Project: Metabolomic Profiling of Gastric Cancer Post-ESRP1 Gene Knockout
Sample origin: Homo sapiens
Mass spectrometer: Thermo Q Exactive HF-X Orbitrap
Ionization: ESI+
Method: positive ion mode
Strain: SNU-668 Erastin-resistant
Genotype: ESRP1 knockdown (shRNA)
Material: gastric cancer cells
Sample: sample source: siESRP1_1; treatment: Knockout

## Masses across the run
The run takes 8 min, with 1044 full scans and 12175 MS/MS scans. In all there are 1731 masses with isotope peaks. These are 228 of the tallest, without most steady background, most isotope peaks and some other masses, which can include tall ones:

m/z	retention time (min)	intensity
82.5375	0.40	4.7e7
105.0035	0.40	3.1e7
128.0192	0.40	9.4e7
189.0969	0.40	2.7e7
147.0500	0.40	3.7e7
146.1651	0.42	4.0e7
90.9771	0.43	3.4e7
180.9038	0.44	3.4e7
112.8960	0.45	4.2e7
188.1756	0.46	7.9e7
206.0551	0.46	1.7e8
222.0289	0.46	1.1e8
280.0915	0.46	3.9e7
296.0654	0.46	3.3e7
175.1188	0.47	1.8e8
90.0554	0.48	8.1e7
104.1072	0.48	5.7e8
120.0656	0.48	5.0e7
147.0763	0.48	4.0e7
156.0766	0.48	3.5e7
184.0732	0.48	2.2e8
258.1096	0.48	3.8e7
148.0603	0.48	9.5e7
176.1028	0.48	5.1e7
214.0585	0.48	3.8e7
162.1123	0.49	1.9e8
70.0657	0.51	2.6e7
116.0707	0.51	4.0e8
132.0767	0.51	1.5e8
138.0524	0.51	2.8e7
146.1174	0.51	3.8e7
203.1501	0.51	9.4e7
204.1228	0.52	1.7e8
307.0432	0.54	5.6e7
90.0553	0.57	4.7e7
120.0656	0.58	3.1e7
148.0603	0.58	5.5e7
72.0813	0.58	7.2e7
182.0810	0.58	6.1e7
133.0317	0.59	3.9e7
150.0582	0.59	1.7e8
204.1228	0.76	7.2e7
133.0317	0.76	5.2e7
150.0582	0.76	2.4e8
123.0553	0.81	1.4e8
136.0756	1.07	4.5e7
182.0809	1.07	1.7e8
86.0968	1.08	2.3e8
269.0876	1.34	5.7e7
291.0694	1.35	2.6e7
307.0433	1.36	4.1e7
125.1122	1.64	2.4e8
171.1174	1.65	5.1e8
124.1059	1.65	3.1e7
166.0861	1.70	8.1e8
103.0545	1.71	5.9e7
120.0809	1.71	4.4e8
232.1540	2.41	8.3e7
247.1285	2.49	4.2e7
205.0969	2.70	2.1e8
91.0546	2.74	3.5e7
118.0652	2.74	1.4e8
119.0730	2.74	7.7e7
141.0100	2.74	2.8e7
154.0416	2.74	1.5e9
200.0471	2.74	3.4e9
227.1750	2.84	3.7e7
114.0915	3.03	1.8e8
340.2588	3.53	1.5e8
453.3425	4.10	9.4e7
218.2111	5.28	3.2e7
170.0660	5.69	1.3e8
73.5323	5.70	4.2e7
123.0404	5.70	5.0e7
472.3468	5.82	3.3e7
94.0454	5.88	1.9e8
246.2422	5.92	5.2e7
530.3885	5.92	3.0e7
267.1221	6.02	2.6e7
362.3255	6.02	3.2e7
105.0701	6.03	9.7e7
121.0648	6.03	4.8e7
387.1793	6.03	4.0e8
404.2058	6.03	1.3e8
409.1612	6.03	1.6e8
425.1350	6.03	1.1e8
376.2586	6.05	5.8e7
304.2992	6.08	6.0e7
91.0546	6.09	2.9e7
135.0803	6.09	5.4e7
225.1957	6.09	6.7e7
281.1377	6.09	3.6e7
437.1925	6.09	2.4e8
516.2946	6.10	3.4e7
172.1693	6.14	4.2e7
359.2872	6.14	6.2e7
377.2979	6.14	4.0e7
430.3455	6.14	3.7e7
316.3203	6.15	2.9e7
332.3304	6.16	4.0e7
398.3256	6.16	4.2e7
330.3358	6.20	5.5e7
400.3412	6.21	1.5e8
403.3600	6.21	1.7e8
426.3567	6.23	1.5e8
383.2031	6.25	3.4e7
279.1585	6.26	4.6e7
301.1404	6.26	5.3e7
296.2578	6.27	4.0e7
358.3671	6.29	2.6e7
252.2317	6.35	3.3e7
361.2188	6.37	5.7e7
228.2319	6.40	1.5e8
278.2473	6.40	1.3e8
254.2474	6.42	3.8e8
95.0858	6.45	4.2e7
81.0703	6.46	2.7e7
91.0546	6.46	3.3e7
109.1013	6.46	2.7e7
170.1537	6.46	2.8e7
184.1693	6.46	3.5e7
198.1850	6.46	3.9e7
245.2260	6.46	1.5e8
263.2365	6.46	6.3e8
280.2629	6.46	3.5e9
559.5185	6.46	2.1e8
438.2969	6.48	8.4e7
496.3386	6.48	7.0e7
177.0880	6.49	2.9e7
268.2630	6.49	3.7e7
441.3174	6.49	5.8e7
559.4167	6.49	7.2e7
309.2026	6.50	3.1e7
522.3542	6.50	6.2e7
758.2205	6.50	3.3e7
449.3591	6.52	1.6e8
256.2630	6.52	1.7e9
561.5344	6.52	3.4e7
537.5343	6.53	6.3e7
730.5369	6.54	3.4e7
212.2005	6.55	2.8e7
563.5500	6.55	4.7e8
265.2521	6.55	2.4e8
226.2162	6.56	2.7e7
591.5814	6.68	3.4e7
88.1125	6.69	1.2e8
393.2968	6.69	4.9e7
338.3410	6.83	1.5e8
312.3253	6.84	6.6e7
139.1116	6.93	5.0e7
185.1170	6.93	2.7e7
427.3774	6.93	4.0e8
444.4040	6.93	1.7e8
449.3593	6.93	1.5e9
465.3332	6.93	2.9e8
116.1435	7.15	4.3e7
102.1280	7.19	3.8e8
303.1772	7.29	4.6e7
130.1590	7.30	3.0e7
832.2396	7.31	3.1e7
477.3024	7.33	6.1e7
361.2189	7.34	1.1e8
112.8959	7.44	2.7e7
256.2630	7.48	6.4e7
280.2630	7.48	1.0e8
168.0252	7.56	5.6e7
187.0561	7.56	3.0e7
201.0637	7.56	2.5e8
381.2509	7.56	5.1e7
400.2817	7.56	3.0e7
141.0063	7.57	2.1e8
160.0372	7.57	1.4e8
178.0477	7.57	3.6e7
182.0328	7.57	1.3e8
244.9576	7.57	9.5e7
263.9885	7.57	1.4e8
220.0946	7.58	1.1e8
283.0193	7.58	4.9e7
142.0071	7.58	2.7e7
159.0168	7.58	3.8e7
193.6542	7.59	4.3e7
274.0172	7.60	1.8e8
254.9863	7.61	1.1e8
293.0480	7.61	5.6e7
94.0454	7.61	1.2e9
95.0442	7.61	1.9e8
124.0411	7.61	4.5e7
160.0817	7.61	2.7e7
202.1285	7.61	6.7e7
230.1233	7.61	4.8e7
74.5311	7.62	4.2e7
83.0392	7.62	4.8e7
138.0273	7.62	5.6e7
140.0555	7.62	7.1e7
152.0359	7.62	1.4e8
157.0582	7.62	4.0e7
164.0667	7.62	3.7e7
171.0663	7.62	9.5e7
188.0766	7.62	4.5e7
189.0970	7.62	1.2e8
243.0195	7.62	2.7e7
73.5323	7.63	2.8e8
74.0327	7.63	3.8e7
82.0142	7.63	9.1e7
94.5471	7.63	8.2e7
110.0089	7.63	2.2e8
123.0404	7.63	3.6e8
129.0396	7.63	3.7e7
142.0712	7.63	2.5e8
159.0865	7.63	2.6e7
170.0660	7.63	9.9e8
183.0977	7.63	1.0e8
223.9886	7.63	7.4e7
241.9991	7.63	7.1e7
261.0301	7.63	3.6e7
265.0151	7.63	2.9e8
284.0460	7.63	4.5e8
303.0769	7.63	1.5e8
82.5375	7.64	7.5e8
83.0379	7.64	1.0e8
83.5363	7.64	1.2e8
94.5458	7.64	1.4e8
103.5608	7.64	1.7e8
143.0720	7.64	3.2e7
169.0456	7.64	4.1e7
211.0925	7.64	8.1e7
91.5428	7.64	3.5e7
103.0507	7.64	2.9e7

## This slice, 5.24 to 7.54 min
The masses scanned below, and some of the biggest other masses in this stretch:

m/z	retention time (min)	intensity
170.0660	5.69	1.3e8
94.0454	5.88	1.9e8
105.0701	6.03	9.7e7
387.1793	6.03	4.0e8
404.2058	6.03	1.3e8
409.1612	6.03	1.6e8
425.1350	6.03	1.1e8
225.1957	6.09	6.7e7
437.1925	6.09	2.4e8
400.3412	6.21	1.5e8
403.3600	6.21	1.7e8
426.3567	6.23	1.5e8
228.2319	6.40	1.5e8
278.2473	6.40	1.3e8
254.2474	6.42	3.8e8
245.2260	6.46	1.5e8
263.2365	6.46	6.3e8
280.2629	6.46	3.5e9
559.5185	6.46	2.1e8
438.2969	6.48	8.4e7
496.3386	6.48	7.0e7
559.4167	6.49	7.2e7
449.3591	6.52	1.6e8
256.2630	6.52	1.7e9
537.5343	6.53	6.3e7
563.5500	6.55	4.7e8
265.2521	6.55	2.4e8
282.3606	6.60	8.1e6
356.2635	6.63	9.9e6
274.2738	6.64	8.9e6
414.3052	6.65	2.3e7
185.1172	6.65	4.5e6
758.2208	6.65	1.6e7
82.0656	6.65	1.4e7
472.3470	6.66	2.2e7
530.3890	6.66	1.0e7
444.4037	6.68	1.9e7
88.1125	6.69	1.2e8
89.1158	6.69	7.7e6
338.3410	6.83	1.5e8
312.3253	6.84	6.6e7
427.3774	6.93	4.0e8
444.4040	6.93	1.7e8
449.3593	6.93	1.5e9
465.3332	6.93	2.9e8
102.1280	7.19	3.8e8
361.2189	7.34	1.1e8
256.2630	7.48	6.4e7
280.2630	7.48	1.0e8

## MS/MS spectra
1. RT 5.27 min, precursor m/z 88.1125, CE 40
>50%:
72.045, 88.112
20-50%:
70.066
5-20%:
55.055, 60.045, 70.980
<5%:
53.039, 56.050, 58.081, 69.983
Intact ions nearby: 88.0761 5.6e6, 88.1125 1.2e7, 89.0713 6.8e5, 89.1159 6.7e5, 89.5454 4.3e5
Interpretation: Unassigned.

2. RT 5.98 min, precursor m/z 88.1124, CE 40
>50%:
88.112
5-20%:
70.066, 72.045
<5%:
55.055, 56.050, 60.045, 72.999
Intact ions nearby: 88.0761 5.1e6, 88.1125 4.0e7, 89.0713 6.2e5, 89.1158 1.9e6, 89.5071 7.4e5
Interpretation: Not annotated.

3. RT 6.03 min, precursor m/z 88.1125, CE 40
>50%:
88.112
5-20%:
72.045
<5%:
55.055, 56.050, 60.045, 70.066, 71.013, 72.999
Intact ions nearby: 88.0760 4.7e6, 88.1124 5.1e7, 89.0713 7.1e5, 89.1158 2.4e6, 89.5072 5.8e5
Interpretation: No confident match or formula.

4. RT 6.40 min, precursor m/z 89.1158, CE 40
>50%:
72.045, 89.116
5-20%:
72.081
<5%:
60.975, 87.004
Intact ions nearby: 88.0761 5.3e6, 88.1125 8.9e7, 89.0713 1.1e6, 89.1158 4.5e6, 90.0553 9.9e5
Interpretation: No confident match or formula.

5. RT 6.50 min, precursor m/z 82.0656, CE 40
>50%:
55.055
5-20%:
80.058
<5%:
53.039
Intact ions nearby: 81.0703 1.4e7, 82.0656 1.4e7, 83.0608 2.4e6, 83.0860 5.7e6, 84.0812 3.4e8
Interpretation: Tentative composition C5H8N+. Confidence 0.64.
Peak assignments: 55.055 C4H7+ (HCN lost); 53.039 C4H5+ (CH3N lost)

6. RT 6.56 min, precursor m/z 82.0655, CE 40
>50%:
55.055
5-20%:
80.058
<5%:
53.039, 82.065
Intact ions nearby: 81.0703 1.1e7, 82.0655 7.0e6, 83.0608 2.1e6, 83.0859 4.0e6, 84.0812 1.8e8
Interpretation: Tentative composition C5H8N+. Confidence 0.64.
Peak assignments: 55.055 C4H7+ (HCN lost); 53.039 C4H5+ (CH3N lost)

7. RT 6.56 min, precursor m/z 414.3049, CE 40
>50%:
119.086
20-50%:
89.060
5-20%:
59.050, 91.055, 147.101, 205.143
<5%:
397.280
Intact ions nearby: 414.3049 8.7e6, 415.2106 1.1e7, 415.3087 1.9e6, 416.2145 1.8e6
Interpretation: C19H44NO8+; most likely C19H40O8 as [M+NH4]+. No structure assigned. Confidence 0.76.
Peak assignments: 205.143 C10H21O4+; 147.101 C7H15O3+; 119.086 C9H11+; 91.055 C7H7+; 89.060 C4H9O2+; 59.050 C3H7O+

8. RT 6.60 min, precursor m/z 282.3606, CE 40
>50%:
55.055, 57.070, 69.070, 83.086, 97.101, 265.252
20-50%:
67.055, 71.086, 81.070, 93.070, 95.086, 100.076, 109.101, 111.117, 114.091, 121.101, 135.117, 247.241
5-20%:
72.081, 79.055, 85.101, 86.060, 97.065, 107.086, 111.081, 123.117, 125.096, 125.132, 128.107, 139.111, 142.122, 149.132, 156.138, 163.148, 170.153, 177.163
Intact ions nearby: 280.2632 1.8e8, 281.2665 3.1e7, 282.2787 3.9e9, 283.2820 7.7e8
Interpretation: By mass alone: 81.070 C6H9+, 79.055 C6H7+, 72.081 C4H10N+, 71.086 C5H11+, 69.070 C5H9+, 67.055 C5H7+, 57.070 C4H9+, 55.055 C4H7+. The spectrum may be mixed.

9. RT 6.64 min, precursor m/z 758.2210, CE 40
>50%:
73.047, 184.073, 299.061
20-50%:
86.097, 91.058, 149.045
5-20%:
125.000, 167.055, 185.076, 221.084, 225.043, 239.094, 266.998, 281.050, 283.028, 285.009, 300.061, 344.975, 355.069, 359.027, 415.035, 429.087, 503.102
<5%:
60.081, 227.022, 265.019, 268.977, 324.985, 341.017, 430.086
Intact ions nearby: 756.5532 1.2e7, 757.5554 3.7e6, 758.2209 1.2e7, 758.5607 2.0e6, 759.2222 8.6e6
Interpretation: By mass alone: 149.045 C5H9O5+, 86.097 C5H12N+.

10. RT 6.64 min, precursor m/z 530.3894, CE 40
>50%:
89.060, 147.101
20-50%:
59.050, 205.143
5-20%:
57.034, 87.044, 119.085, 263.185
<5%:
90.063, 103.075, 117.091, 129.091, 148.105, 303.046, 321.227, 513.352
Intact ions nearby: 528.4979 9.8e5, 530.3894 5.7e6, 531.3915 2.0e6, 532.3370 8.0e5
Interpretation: C25H56NO10+; most likely C25H52O10 as [M+NH4]+. No structure assigned. Confidence 0.97.
Peak assignments: 263.185 C13H27O5+; 205.143 C10H21O4+; 147.101 C7H15O3+; 119.085 C9H11+; 117.091 C6H13O2+; 103.075 C5H11O2+; 89.060 C4H9O2+; 87.044 C4H7O2+; 59.050 C3H7O+; 57.034 C3H5O+
Possible structures for C25H52O10 [M+NH4]+ (probability): CC(CO)OCC(C)OCC(C)OCC(C)OCC(C)OCC(C)OCC(C)OCCOCCO (in silico) 8%; COCC(O)COC(C)COC(C)COC(C)COC(C)COC(C)COC(C)COC(C)CO 3%; not listed 89%

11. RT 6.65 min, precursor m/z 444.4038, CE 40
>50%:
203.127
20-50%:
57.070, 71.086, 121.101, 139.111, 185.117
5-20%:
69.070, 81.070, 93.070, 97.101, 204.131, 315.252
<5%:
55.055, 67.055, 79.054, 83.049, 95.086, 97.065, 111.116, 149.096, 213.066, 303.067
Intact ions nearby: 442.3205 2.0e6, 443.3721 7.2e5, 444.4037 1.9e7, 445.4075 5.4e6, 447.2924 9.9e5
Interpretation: C26H54NO4+; most likely C26H50O4 as [M+NH4]+. No structure assigned. Confidence 0.91. Class: Fatty Acyls.
Peak assignments: 203.127 C10H19O4+; 185.117 C10H17O3+; 139.111 C9H15O+; 121.101 C9H13+; 97.101 C7H13+; 93.070 C7H9+; 81.070 C6H9+; 71.086 C5H11+; 69.070 C5H9+; 57.070 C4H9+; 55.055 C4H7+
Possible structures for C26H50O4 [M+NH4]+ (probability): bis (2ethylhexyl) sebacate, CCCCC(CC)COC(=O)CCCCCCCCC(=O)OCC(CC)CCCC 22%; Dioctyl sebacate, CCCCCCCCOC(=O)CCCCCCCCC(=O)OCCCCCCCC 8%; not listed 70%

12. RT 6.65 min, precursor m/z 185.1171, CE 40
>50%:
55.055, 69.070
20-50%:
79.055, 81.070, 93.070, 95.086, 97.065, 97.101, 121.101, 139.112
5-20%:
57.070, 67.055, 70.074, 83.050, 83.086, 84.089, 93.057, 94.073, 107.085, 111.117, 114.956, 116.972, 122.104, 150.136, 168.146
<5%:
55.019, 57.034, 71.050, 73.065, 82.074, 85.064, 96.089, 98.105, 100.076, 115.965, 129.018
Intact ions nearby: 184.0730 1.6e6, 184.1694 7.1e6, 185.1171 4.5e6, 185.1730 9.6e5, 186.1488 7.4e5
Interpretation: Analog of 4S-Hydroxy-2E-nonenal (CCCCCC(O)C=CC=O); mass difference +27.9949, +CO. 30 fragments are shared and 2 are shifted. Likely C10H16O3, observed as [M+H]+. The scaffold is a hypothesis.
Peak assignments: 139.112 C9H15O+ (CH2O2 lost); 121.101 C9H13+ (CH2O2 + H2O lost); 111.117 C8H15+ (C2H2O3 lost); 97.101 C7H13+ (C3H4O3 lost); 97.065 C6H9O+ (C4H8O2 lost); 95.086 C7H11+ (C3H6O3 lost); 93.070 C7H9+ (C3H8O3 lost); 85.064 C5H9O+; 83.086 C6H11+; 83.050 C5H7O+; 81.070 C6H9+; 79.055 C6H7+; 73.065 C4H9O+; 69.070 C5H9+; 67.055 C5H7+; 57.070 C4H9+; 57.034 C3H5O+; 55.055 C4H7+; 55.019 C3H3O+

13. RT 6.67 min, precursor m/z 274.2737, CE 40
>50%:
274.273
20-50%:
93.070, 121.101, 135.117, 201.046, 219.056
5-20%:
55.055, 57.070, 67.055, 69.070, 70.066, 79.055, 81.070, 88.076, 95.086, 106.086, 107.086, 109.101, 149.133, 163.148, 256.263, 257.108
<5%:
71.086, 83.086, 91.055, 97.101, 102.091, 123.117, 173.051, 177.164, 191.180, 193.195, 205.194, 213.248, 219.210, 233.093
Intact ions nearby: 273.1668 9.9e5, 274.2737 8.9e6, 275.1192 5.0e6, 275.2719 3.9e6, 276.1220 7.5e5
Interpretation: The ion is C16H36NO2+. Confidence 0.91.
Peak assignments: 274.273 C16H36NO2+ precursor; 256.263 C16H34NO+ (H2O lost); 193.195 C14H25+; 149.133 C11H17+; 135.117 C10H15+; 123.117 C9H15+; 121.101 C9H13+; 109.101 C8H13+; 107.086 C8H11+; 97.101 C7H13+; 95.086 C7H11+; 93.070 C7H9+; 83.086 C6H11+; 81.070 C6H9+; 79.055 C6H7+; 71.086 C5H11+; 69.070 C5H9+; 67.055 C5H7+; 57.070 C4H9+; 55.055 C4H7+

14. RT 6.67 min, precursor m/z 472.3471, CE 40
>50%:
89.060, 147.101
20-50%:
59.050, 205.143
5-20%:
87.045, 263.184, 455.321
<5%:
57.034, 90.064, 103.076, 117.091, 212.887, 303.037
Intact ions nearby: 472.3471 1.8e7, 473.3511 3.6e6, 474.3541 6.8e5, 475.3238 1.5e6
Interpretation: C22H50NO9+; most likely C22H46O9 as [M+NH4]+. No structure assigned. Confidence 0.99. Class: Organooxygen compounds.
Peak assignments: 455.321 C22H47O9+ (NH3 lost); 205.143 C10H21O4+; 147.101 C7H15O3+; 117.091 C6H13O2+; 103.076 C5H11O2+; 89.060 C4H9O2+; 87.045 C4H7O2+; 59.050 C3H7O+; 57.034 C3H5O+

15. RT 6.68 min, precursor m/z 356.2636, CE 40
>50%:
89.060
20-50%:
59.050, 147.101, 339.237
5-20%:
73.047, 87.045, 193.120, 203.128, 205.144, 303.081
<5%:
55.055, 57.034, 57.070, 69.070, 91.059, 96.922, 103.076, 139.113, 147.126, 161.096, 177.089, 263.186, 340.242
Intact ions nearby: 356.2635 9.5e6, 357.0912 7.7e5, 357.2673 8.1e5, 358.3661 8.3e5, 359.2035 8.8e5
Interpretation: C16H38NO7+; most likely C16H34O7 as [M+NH4]+. No structure assigned. Confidence 0.95.
Peak assignments: 339.237 C16H35O7+ (NH3 lost); 147.101 C7H15O3+; 89.060 C4H9O2+; 87.045 C4H7O2+; 59.050 C3H7O+
Possible structures for C16H34O7 [M+NH4]+ (probability): CC(O)COC(C)COC(C)COC(C)COCCOCCO 14%; OCCCOCCCOCCCOCCCOCCOCCO (in silico) 4%; not listed 82%

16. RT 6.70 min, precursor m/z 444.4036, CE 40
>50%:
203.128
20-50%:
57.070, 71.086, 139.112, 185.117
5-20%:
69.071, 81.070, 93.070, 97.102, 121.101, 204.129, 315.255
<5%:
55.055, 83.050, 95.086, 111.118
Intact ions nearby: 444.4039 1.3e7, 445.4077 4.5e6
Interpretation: C26H54NO4+; most likely C26H50O4 as [M+NH4]+. No structure assigned. Confidence 0.92. Class: Fatty Acyls.
Peak assignments: 203.128 C10H19O4+; 185.117 C10H17O3+; 139.112 C9H15O+; 121.101 C9H13+; 97.102 C7H13+; 93.070 C7H9+; 81.070 C6H9+; 71.086 C5H11+; 69.071 C5H9+; 57.070 C4H9+
Possible structures for C26H50O4 [M+NH4]+ (probability): bis (2ethylhexyl) sebacate, CCCCC(CC)COC(=O)CCCCCCCCC(=O)OCC(CC)CCCC 22%; Dioctyl sebacate, CCCCCCCCOC(=O)CCCCCCCCC(=O)OCCCCCCCC 8%; not listed 70%

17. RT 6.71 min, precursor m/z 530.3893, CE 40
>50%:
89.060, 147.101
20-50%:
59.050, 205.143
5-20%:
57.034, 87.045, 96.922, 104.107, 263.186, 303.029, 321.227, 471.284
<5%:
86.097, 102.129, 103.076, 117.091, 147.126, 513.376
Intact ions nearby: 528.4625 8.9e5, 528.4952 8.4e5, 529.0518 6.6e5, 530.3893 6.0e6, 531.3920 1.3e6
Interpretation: C25H56NO10+; most likely C25H52O10 as [M+NH4]+. No structure assigned. Confidence 0.96.
Peak assignments: 263.186 C13H27O5+; 205.143 C10H21O4+; 147.101 C7H15O3+; 117.091 C6H13O2+; 103.076 C5H11O2+; 89.060 C4H9O2+; 87.045 C4H7O2+; 59.050 C3H7O+; 57.034 C3H5O+
Possible structures for C25H52O10 [M+NH4]+ (probability): CC(CO)OCC(C)OCC(C)OCC(C)OCC(C)OCC(C)OCC(C)OCCOCCO (in silico) 8%; COCC(O)COC(C)COC(C)COC(C)COC(C)COC(C)COC(C)COC(C)CO 3%; not listed 89%

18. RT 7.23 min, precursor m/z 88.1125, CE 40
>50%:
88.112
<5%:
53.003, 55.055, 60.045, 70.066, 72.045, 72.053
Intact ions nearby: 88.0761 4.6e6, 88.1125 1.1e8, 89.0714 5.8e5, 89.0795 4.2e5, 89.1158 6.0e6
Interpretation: Unassigned.

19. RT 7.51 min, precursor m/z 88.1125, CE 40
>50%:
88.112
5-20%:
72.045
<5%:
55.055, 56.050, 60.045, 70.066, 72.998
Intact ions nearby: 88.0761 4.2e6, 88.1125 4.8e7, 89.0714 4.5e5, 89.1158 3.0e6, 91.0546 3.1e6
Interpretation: No annotation.

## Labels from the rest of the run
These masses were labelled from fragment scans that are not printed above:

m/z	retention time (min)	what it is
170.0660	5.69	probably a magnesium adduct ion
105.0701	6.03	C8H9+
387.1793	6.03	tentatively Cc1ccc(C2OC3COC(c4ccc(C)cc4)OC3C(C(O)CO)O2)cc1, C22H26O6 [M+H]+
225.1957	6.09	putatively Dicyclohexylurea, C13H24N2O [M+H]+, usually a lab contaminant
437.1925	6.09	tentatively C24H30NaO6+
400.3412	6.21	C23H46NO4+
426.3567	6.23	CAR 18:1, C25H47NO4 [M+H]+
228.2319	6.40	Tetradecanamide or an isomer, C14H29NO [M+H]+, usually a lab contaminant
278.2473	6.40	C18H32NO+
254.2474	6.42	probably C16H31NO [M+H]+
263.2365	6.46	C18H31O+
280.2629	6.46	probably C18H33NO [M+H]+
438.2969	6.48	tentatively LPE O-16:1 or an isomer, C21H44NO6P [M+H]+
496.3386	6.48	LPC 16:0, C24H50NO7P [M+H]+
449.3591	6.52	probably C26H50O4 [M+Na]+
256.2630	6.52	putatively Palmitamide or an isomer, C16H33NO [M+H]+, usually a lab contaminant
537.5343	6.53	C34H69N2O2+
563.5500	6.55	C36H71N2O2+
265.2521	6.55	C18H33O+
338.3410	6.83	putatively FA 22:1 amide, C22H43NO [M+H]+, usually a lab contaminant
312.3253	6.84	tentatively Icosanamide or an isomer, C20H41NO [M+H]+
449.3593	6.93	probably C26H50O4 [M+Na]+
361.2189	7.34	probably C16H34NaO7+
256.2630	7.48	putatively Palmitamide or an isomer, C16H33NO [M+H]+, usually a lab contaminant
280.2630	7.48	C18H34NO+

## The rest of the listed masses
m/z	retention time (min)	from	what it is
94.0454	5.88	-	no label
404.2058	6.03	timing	probably [M+NH4]+ of the molecule that gives 387.1793 (C22H26O6)
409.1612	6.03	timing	probably [M+Na]+ of the molecule that gives 387.1793 (C22H26O6)
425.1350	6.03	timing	probably [M+K]+ of the molecule that gives 387.1793 (C22H26O6)
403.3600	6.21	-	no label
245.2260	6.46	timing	probably [M+H-H2O]+ of the molecule that gives 263.2365 (C18H30O)
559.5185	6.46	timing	probably [2M+H]+ of the molecule that gives 280.2629 (C18H33NO)
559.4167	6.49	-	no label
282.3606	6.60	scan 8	no label
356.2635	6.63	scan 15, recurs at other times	probably C16H34O7 [M+NH4]+ (perhaps background, or a peak's tail)
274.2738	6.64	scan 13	C16H36NO2+
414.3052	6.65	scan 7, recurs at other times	probably C19H40O8 [M+NH4]+ (perhaps background, or a peak's tail)
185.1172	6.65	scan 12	probably C10H16O3 [M+H]+
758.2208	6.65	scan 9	no label
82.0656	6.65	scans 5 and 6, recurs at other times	tentatively C5H8N+ (perhaps background, or a peak's tail)
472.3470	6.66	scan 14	probably C22H46O9 [M+NH4]+
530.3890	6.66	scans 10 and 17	probably C25H52O10 [M+NH4]+
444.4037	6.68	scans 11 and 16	probably C26H50O4 [M+NH4]+
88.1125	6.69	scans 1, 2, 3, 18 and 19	no label
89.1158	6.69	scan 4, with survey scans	probably an isotope peak of 88.1125
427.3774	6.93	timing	probably [M+H]+ of the molecule that gives 449.3593 (C26H50O4)
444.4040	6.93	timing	probably [M+NH4]+ of the molecule that gives 449.3593 (C26H50O4)
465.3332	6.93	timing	probably [M+K]+ of the molecule that gives 449.3593 (C26H50O4)
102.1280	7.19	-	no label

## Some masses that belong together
- At 6.03 min, 4 masses probably come from one molecule, tentatively Cc1ccc(C2OC3COC(c4ccc(C)cc4)OC3C(C(O)CO)O2)cc1 (C22H26O6): 387.1793 [M+H]+, 409.1612 [M+Na]+, 404.2058 [M+NH4]+ and 425.1350 [M+K]+.
- At 6.46 min, 2 masses probably come from one molecule, C18H33NO: 280.2629 [M+H]+ and 559.5185 [2M+H]+.
- At 6.46 min, 2 masses probably come from one molecule, C18H30O: 263.2365 [M+H]+ and 245.2260 [M+H-H2O]+.
- At 6.93 min, 4 masses probably come from one molecule, C26H50O4: 449.3593 [M+Na]+, 427.3774 [M+H]+, 444.4040 [M+NH4]+ and 465.3332 [M+K]+.